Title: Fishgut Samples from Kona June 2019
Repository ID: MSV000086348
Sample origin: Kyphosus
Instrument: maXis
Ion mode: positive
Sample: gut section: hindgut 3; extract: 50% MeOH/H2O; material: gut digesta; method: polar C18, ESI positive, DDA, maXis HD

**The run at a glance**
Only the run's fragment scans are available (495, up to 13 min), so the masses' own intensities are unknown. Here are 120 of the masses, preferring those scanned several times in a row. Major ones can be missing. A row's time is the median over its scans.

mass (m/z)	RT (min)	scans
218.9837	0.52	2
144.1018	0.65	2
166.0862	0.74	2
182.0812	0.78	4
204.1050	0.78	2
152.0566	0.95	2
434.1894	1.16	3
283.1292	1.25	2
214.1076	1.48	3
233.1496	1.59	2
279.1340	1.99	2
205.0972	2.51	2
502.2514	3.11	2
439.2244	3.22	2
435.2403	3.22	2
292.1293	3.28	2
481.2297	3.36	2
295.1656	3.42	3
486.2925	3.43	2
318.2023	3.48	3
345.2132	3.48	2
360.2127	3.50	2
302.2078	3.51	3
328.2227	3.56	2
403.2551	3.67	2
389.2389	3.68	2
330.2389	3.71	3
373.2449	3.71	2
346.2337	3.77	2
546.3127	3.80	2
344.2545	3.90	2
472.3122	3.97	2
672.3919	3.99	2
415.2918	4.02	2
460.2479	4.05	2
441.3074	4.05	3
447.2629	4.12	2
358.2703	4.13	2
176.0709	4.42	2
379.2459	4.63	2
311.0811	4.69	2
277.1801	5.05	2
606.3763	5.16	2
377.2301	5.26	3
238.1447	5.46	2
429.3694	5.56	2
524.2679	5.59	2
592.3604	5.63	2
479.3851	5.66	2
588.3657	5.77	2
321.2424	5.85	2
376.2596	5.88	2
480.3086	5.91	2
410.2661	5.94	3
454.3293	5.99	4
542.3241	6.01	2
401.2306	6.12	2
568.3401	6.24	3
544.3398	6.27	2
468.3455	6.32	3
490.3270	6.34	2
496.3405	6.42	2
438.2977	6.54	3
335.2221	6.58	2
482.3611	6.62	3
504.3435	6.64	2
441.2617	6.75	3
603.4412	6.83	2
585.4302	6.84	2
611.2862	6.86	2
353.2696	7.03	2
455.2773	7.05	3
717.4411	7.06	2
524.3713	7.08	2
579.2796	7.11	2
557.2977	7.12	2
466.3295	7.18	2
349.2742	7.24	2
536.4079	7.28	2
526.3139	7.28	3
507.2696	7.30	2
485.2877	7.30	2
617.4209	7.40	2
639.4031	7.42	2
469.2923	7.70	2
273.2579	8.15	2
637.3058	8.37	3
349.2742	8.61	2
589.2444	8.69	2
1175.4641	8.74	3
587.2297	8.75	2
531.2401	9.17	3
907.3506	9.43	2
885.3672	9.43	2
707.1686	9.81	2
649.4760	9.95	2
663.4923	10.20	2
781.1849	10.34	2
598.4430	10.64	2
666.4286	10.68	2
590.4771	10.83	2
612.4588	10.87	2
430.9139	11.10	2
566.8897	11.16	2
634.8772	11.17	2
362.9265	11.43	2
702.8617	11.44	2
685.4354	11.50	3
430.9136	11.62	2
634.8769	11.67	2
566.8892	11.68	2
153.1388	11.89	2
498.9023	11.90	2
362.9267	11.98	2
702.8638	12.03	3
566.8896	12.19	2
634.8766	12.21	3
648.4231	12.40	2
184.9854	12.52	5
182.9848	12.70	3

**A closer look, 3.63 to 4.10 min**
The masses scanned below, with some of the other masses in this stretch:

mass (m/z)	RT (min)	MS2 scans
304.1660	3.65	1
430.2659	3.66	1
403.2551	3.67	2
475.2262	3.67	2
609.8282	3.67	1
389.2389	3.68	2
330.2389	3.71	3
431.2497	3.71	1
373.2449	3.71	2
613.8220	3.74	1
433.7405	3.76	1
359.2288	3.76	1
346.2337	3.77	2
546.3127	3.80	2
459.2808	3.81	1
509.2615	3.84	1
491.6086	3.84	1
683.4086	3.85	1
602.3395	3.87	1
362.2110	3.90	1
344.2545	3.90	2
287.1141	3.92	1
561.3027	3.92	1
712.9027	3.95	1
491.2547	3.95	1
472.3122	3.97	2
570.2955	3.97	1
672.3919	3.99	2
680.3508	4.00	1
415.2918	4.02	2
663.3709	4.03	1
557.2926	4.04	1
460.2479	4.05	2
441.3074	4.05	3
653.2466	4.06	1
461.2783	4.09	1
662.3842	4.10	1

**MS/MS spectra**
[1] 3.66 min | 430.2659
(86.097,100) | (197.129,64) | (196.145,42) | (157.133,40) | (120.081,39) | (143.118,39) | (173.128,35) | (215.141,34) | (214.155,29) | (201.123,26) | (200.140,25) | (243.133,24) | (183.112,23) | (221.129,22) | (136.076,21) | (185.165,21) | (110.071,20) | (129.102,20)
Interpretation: Ion C19H36N5O6+, likely [M+H]+ of C19H35N5O6; structure open. Confidence 0.94.
Peaks: 86.097 C5H12N+ | 110.071 C5H8N3+ | 120.081 C8H10N+ | 129.102 C6H13N2O+ | 136.076 C8H10NO+ | 143.118 C7H15N2O+ | 157.133 C8H17N2O+ | 173.128 C8H17N2O2+ | 183.112 C9H15N2O2+ | 185.165 C10H21N2O+ | 196.145 C10H18N3O+ | 197.129 C10H17N2O2+ | 201.123 C9H17N2O3+ | 214.155 C10H20N3O2+ | 215.141 C13H17N3+• | 221.129 C12H17N2O2+ | 243.133 C9H17N5O3+•
Possible structures for C19H35N5O6 [M+H]+ (probability): CC(C)CC(NC(=O)C(N)CCC(N)=O)C(=O)NC(CC(C)C)C(=O)NCC(=O)O, p=0.15 | none of these, p=0.85

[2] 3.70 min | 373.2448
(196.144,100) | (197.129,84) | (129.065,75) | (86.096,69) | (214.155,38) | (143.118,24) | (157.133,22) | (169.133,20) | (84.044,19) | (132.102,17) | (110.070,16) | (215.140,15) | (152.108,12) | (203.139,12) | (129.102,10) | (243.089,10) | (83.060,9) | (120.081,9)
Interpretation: Ion C17H33N4O5+, likely [M+H]+ of C17H32N4O5; structure open. Confidence 0.98.
Peaks: 83.060 C4H7N2+ | 84.044 C4H6NO+ | 86.096 C5H12N+ | 120.081 C8H10N+ | 129.065 C5H9N2O2+ | 129.102 C6H13N2O+ | 132.102 C6H14NO2+ | 143.118 C7H15N2O+ | 157.133 C8H17N2O+ | 169.133 C9H17N2O+ | 196.144 C10H18N3O+ | 197.129 C10H17N2O2+ | 203.139 C9H19N2O3+ | 214.155 C10H20N3O2+

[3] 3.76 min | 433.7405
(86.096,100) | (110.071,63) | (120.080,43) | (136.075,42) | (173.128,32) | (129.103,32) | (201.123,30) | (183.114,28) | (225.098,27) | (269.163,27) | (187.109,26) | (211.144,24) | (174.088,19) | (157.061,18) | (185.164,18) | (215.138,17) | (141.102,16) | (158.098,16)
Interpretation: Low-mass fragments fit 173.128 C8H17N2O2+, 157.061 C6H9N2O3+, 141.102 C7H13N2O+, 136.075 C8H10NO+, 120.080 C8H10N+, 110.071 C5H8N3+, 86.096 C5H12N+. Commonly read as 136.075 (tyrosine immonium), 120.080 (phenylalanine immonium), 110.071 (histidine immonium), though other structures fit. No formula scored well. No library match.

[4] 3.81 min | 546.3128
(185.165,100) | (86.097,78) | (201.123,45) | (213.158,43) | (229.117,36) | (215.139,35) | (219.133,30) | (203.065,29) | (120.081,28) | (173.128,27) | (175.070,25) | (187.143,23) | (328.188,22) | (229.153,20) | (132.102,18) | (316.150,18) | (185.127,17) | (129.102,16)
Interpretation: Low-mass fragments fit 132.102 C6H14NO2+, 129.102 C6H13N2O+, 120.081 C8H10N+, 86.097 C5H12N+. Commonly read as 120.081 (phenylalanine immonium), 86.097 (leucine or isoleucine immonium), though other structures fit. No formula scored well. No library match.

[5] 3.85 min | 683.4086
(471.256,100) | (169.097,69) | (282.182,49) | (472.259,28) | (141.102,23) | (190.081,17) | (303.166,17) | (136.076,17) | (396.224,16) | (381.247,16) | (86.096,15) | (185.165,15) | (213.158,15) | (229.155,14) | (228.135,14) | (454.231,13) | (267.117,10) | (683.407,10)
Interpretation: Low-mass fragments fit 169.097 C8H13N2O2+, 141.102 C7H13N2O+, 136.076 C8H10NO+, 86.096 C5H12N+. Commonly read as 136.076 (tyrosine immonium), 86.096 (leucine or isoleucine immonium), though other structures fit. No formula scored well. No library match.

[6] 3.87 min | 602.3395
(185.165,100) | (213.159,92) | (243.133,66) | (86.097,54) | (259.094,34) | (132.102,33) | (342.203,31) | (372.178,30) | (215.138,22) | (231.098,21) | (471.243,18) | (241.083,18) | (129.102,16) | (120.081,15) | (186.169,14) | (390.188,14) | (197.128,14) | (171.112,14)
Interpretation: Ion C27H48N5O10+, likely [M+H]+ of C27H47N5O10; structure open. Confidence 0.99.
Peaks: 86.097 C5H12N+ | 120.081 C8H10N+ | 129.102 C6H13N2O+ | 132.102 C6H14NO2+ | 171.112 C8H15N2O2+ | 185.165 C10H21N2O+ | 197.128 C10H17N2O2+ | 213.159 C11H21N2O2+ | 215.138 C10H19N2O3+ | 231.098 C9H15N2O5+ | 243.133 C11H19N2O4+ | 342.203 C16H28N3O5+ | 372.178 C18H28O8+• | 390.188 C16H28N3O8+ | 471.243 C21H35N4O8+

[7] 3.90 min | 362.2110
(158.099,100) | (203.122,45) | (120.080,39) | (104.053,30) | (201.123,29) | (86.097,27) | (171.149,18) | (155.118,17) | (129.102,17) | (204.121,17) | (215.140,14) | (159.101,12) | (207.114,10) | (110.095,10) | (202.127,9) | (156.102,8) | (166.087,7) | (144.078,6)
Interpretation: Ion C16H32N3O4S+, likely [M+H]+ of C16H31N3O4S; structure open. Confidence 0.88.
Peaks: 86.097 C5H12N+ | 104.053 C4H10NS+ | 120.080 C8H10N+ | 129.102 C6H13N2O+ | 155.118 C8H15N2O+ | 156.102 C8H14NO2+ | 158.099 C8H16NS+ | 171.149 C9H19N2O+ | 201.123 C9H17N2O3+ | 203.122 C9H19N2OS+

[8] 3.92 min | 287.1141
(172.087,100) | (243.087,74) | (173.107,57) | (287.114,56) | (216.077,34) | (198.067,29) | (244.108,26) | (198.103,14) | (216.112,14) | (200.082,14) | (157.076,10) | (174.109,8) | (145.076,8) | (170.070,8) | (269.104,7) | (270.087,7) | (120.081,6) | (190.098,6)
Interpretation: Likely 10-(2-hydroxyethyl)-7,8-dimethylbenzo[g]pteridine-2,4-dione, Cc1cc2nc3c(=O)[nH]c(=O)nc-3n(CCO)c2cc1C (C14H14N4O3, [M+H]+). Confidence 0.77. Class: Pteridines and derivatives.
Peaks: 120.081 C8H10N+ | 145.076 C9H9N2+ | 157.076 C10H9N2+ | 170.070 C10H8N3+ | 172.087 C10H10N3+ | 173.107 C11H13N2+ | 190.098 C10H12N3O+ | 198.067 C11H8N3O+ | 198.103 C12H12N3+ | 200.082 C11H10N3O+ | 216.077 C11H10N3O2+ | 216.112 C12H14N3O+ | 243.087 C12H11N4O2+ | 244.108 C13H14N3O2+ | 269.104 C14H13N4O2+ | 270.087 C14H12N3O3+ | 287.114 C14H15N4O3+ (precursor)
Possible structures for C14H14N4O3 [M+H]+ (probability): 10-(2-hydroxyethyl)-7,8-dimethylbenzo[g]pteridine-2,4-dione, Cc1cc2nc3c(=O)[nH]c(=O)nc-3n(CCO)c2cc1C, p=0.77 | none of these, p=0.23

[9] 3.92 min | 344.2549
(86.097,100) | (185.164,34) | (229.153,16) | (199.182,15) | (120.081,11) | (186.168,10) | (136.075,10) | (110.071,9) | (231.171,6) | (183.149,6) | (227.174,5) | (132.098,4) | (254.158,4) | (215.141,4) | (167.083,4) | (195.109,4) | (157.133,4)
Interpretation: [M+H]+ of C17H33N3O4; a weak lead is Leu-Val-Ile, CCC(C)C(NC(=O)C(NC(=O)C(N)CC(C)C)C(C)C)C(=O)O or something close to it. Confidence 0.51.
Peaks: 86.097 C5H12N+ | 110.071 C5H8N3+ | 120.081 C8H10N+ | 136.075 C8H10NO+ | 183.149 C10H19N2O+ | 185.164 C10H21N2O+ | 231.171 C11H23N2O3+

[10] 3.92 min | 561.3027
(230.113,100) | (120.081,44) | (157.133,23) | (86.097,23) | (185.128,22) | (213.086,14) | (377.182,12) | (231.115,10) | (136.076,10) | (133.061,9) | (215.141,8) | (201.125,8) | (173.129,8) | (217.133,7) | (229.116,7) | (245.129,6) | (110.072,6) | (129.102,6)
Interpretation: Low-mass fragments fit 173.129 C8H17N2O2+, 157.133 C8H17N2O+, 136.076 C8H10NO+, 129.102 C6H13N2O+, 120.081 C8H10N+, 86.097 C5H12N+. Commonly read as 120.081 (phenylalanine immonium), 86.097 (leucine or isoleucine immonium), though other structures fit. No formula scored well. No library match.

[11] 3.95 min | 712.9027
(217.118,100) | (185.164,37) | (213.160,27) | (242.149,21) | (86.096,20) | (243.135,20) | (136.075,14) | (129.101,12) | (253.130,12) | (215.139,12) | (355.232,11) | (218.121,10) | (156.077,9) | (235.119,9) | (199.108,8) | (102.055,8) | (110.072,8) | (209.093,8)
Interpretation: Low-mass fragments fit 156.077 C6H10N3O2+, 102.055 C4H8NO2+, 86.096 C5H12N+. Commonly read as 86.096 (leucine or isoleucine immonium), though other structures fit. No formula scored well. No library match.

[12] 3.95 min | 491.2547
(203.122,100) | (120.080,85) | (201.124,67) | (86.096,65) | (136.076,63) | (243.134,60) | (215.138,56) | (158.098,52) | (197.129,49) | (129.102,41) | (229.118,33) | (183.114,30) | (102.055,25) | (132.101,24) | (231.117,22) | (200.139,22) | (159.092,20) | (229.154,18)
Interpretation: Composition C21H39N4O7S+; not identified further. Confidence 0.95. Class: Carboxylic acids and derivatives. A better scan would help confirm this.
Peaks: 86.096 C5H12N+ | 102.055 C4H8NO2+ | 120.080 C8H10N+ | 129.102 C6H13N2O+ | 132.101 C6H14NO2+ | 136.076 C8H10NO+ | 159.092 C10H11N2+ | 197.129 C10H17N2O2+ | 200.139 C9H18N3O2+ | 203.122 C9H19N2OS+ | 215.138 C10H19N2O3+ | 229.118 C10H17N2O4+ | 229.154 C11H21N2O3+ | 243.134 C11H19N2O4+

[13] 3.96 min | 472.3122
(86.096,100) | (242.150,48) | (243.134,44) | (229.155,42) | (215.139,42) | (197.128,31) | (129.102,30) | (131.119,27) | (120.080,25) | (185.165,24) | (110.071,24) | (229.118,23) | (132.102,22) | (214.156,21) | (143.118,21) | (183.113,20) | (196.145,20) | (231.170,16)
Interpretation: Ion C22H42N5O6+, likely [M+H]+ of C22H41N5O6; structure open. Confidence 0.78.
Peaks: 86.096 C5H12N+ | 110.071 C5H8N3+ | 120.080 C8H10N+ | 129.102 C6H13N2O+ | 132.102 C6H14NO2+ | 143.118 C7H15N2O+ | 183.113 C9H15N2O2+ | 185.165 C10H21N2O+ | 196.145 C10H18N3O+ | 197.128 C10H17N2O2+ | 215.139 C10H19N2O3+ | 229.118 C10H17N2O4+ | 229.155 C11H21N2O3+ | 231.170 C11H23N2O3+ | 242.150 C11H20N3O3+ | 243.134 C11H19N2O4+

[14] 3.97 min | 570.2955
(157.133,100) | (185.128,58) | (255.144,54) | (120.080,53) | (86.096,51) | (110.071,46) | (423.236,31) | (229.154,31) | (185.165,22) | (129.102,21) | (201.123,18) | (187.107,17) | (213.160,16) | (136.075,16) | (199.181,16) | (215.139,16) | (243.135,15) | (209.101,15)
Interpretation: Low-mass fragments fit 157.133 C8H17N2O+, 136.075 C8H10NO+, 129.102 C6H13N2O+, 120.080 C8H10N+, 110.071 C5H8N3+, 86.096 C5H12N+. Commonly read as 136.075 (tyrosine immonium), 120.080 (phenylalanine immonium), 110.071 (histidine immonium), though other structures fit. No formula scored well. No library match.

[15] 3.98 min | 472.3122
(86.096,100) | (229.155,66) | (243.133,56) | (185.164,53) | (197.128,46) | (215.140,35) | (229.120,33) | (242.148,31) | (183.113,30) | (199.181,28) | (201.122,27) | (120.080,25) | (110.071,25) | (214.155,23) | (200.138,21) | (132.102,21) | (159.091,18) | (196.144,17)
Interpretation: Best ion formula, uncertain: C22H42N5O6+. A better scan would help confirm this. Confidence 0.81.
Peaks: 86.096 C5H12N+ | 110.071 C5H8N3+ | 120.080 C8H10N+ | 132.102 C6H14NO2+ | 159.091 C10H11N2+ | 183.113 C9H15N2O2+ | 185.164 C10H21N2O+ | 196.144 C10H18N3O+ | 197.128 C10H17N2O2+ | 199.181 C11H23N2O+ | 200.138 C9H18N3O2+ | 214.155 C10H20N3O2+ | 229.155 C11H21N2O3+ | 243.133 C11H19N2O4+

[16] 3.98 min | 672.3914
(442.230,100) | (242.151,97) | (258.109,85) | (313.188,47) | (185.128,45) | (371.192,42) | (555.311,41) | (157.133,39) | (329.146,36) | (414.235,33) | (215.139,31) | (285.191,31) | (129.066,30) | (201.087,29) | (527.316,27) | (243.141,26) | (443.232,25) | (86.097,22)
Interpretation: Low-mass fragments fit 157.133 C8H17N2O+, 129.066 C5H9N2O2+, 86.097 C5H12N+. Commonly read as 86.097 (leucine or isoleucine immonium), though other structures fit. No formula scored well. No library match.

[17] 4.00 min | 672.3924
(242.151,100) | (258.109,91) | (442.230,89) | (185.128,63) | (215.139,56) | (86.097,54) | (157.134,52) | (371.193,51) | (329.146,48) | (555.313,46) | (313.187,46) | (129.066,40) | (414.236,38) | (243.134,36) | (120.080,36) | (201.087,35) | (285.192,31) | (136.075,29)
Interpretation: Low-mass fragments fit 157.134 C8H17N2O+, 129.066 C5H9N2O2+, 120.080 C8H10N+, 86.097 C5H12N+. Commonly read as 120.080 (phenylalanine immonium), 86.097 (leucine or isoleucine immonium), though other structures fit. No formula scored well. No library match.

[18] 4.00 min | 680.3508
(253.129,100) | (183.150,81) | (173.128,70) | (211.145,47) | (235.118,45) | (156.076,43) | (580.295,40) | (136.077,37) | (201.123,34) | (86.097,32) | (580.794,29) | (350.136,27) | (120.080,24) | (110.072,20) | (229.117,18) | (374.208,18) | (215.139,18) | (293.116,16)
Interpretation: Low-mass fragments fit 173.128 C8H17N2O2+, 156.076 C6H10N3O2+. No formula scored well. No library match.

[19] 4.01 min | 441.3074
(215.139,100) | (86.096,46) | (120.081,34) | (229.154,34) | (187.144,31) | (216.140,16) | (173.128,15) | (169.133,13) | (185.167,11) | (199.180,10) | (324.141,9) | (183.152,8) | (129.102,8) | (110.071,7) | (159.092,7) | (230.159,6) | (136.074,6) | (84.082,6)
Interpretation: Ion C22H41N4O5+, likely [M+H]+ of C22H40N4O5; structure open. A better scan would help confirm this. Confidence 0.92.
Peaks: 84.082 C5H10N+ | 86.096 C5H12N+ | 110.071 C5H8N3+ | 120.081 C8H10N+ | 129.102 C6H13N2O+ | 159.092 C10H11N2+ | 169.133 C9H17N2O+ | 173.128 C8H17N2O2+ | 187.144 C9H19N2O2+ | 199.180 C11H23N2O+ | 215.139 C10H19N2O3+ | 229.154 C11H21N2O3+

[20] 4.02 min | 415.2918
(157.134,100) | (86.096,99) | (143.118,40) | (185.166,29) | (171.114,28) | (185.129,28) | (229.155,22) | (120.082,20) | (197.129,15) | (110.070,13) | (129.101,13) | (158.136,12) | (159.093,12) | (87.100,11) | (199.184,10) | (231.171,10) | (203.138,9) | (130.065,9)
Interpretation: Best ion formula, uncertain: C20H39N4O5+. Confidence 0.65.
Peaks: 86.096 C5H12N+ | 130.065 C9H8N+ | 143.118 C7H15N2O+ | 157.134 C8H17N2O+ | 185.129 C9H17N2O2+ | 203.138 C9H19N2O3+ | 229.155 C11H21N2O3+ | 231.171 C11H23N2O3+

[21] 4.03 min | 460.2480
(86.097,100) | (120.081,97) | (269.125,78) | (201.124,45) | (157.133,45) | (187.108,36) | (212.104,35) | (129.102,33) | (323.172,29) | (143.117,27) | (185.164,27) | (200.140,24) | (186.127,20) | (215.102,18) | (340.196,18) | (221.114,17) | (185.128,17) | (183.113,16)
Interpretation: Low-mass fragments fit 157.133 C8H17N2O+, 143.117 C7H15N2O+, 129.102 C6H13N2O+, 120.081 C8H10N+, 86.097 C5H12N+. Commonly read as 120.081 (phenylalanine immonium), 86.097 (leucine or isoleucine immonium), though other structures fit. Candidate ion formulas, none certain: C21H38N3O6S+, score 0.22. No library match.

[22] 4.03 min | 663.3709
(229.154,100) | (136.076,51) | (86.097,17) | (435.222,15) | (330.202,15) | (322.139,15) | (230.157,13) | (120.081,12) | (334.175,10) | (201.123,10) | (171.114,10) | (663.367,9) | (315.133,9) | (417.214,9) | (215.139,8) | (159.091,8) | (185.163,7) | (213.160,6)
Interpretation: Low-mass fragments fit 159.091 C10H11N2+, 136.076 C8H10NO+, 120.081 C8H10N+. Commonly read as 136.076 (tyrosine immonium), though other structures fit. No formula scored well. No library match.

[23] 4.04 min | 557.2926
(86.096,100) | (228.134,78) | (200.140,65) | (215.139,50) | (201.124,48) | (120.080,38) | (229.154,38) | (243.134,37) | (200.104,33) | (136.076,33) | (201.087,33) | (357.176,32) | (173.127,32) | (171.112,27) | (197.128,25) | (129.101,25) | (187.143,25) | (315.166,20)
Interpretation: Low-mass fragments fit 171.112 C8H15N2O2+, 136.076 C8H10NO+, 86.096 C5H12N+. Commonly read as 136.076 (tyrosine immonium), 86.096 (leucine or isoleucine immonium), though other structures fit. No formula scored well. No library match.

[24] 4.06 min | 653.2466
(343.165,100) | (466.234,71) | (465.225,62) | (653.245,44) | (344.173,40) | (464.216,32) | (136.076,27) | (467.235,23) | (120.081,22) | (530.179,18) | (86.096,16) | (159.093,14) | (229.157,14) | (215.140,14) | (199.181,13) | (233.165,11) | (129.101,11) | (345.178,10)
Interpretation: Best ion formula, uncertain: C33H41N4O6S2+. Confidence 0.68.
Peaks: 86.096 C5H12N+ | 120.081 C8H10N+ | 129.101 C6H13N2O+ | 136.076 C8H10NO+ | 199.181 C11H23N2O+ | 229.157 C14H19N3+• | 233.165 C14H21N2O+ | 343.165 C19H23N2O4+ | 653.245 C33H41N4O6S2+ (precursor)

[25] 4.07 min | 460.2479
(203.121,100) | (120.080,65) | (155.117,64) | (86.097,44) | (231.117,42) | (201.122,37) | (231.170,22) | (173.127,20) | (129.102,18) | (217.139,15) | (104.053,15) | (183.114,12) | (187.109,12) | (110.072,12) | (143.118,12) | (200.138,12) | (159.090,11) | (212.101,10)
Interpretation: Low-mass fragments fit 143.118 C7H15N2O+, 129.102 C6H13N2O+, 120.080 C8H10N+, 86.097 C5H12N+. Commonly read as 120.080 (phenylalanine immonium), 86.097 (leucine or isoleucine immonium), though other structures fit. No formula scored well. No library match.

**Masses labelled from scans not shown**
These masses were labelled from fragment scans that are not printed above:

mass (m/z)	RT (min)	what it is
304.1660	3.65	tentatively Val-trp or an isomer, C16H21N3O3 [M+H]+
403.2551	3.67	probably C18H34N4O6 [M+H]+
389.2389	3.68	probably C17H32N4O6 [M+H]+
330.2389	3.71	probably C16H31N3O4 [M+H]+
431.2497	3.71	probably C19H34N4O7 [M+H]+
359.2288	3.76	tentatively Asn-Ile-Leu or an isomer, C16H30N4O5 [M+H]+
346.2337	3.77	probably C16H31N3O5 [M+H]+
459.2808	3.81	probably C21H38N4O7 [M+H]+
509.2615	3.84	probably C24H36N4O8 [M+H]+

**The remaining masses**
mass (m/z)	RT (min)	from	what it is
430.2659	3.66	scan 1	probably C19H35N5O6 [M+H]+
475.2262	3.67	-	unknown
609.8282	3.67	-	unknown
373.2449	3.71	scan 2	probably C17H32N4O5 [M+H]+
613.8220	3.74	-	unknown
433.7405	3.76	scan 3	unknown
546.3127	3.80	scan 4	unknown
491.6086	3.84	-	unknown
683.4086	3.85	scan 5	unknown
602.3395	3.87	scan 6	probably C27H47N5O10 [M+H]+
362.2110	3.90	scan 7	probably C16H31N3O4S [M+H]+
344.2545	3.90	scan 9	tentatively Leu-Val-Ile or an isomer, C17H33N3O4 [M+H]+
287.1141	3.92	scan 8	likely 10-(2-hydroxyethyl)-7,8-dimethylbenzo[g]pteridine-2,4-dione, C14H14N4O3 [M+H]+
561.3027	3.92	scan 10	unknown
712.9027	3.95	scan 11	unknown
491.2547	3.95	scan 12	probably C21H39N4O7S+
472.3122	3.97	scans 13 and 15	probably C22H41N5O6 [M+H]+
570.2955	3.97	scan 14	unknown
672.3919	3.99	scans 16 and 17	unknown
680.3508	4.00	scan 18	unknown
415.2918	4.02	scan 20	tentatively C20H39N4O5+
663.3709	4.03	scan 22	unknown
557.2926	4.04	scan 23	unknown
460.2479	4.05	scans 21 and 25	unknown
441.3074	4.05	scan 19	probably C22H40N4O5 [M+H]+
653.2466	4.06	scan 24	tentatively C33H41N4O6S2+
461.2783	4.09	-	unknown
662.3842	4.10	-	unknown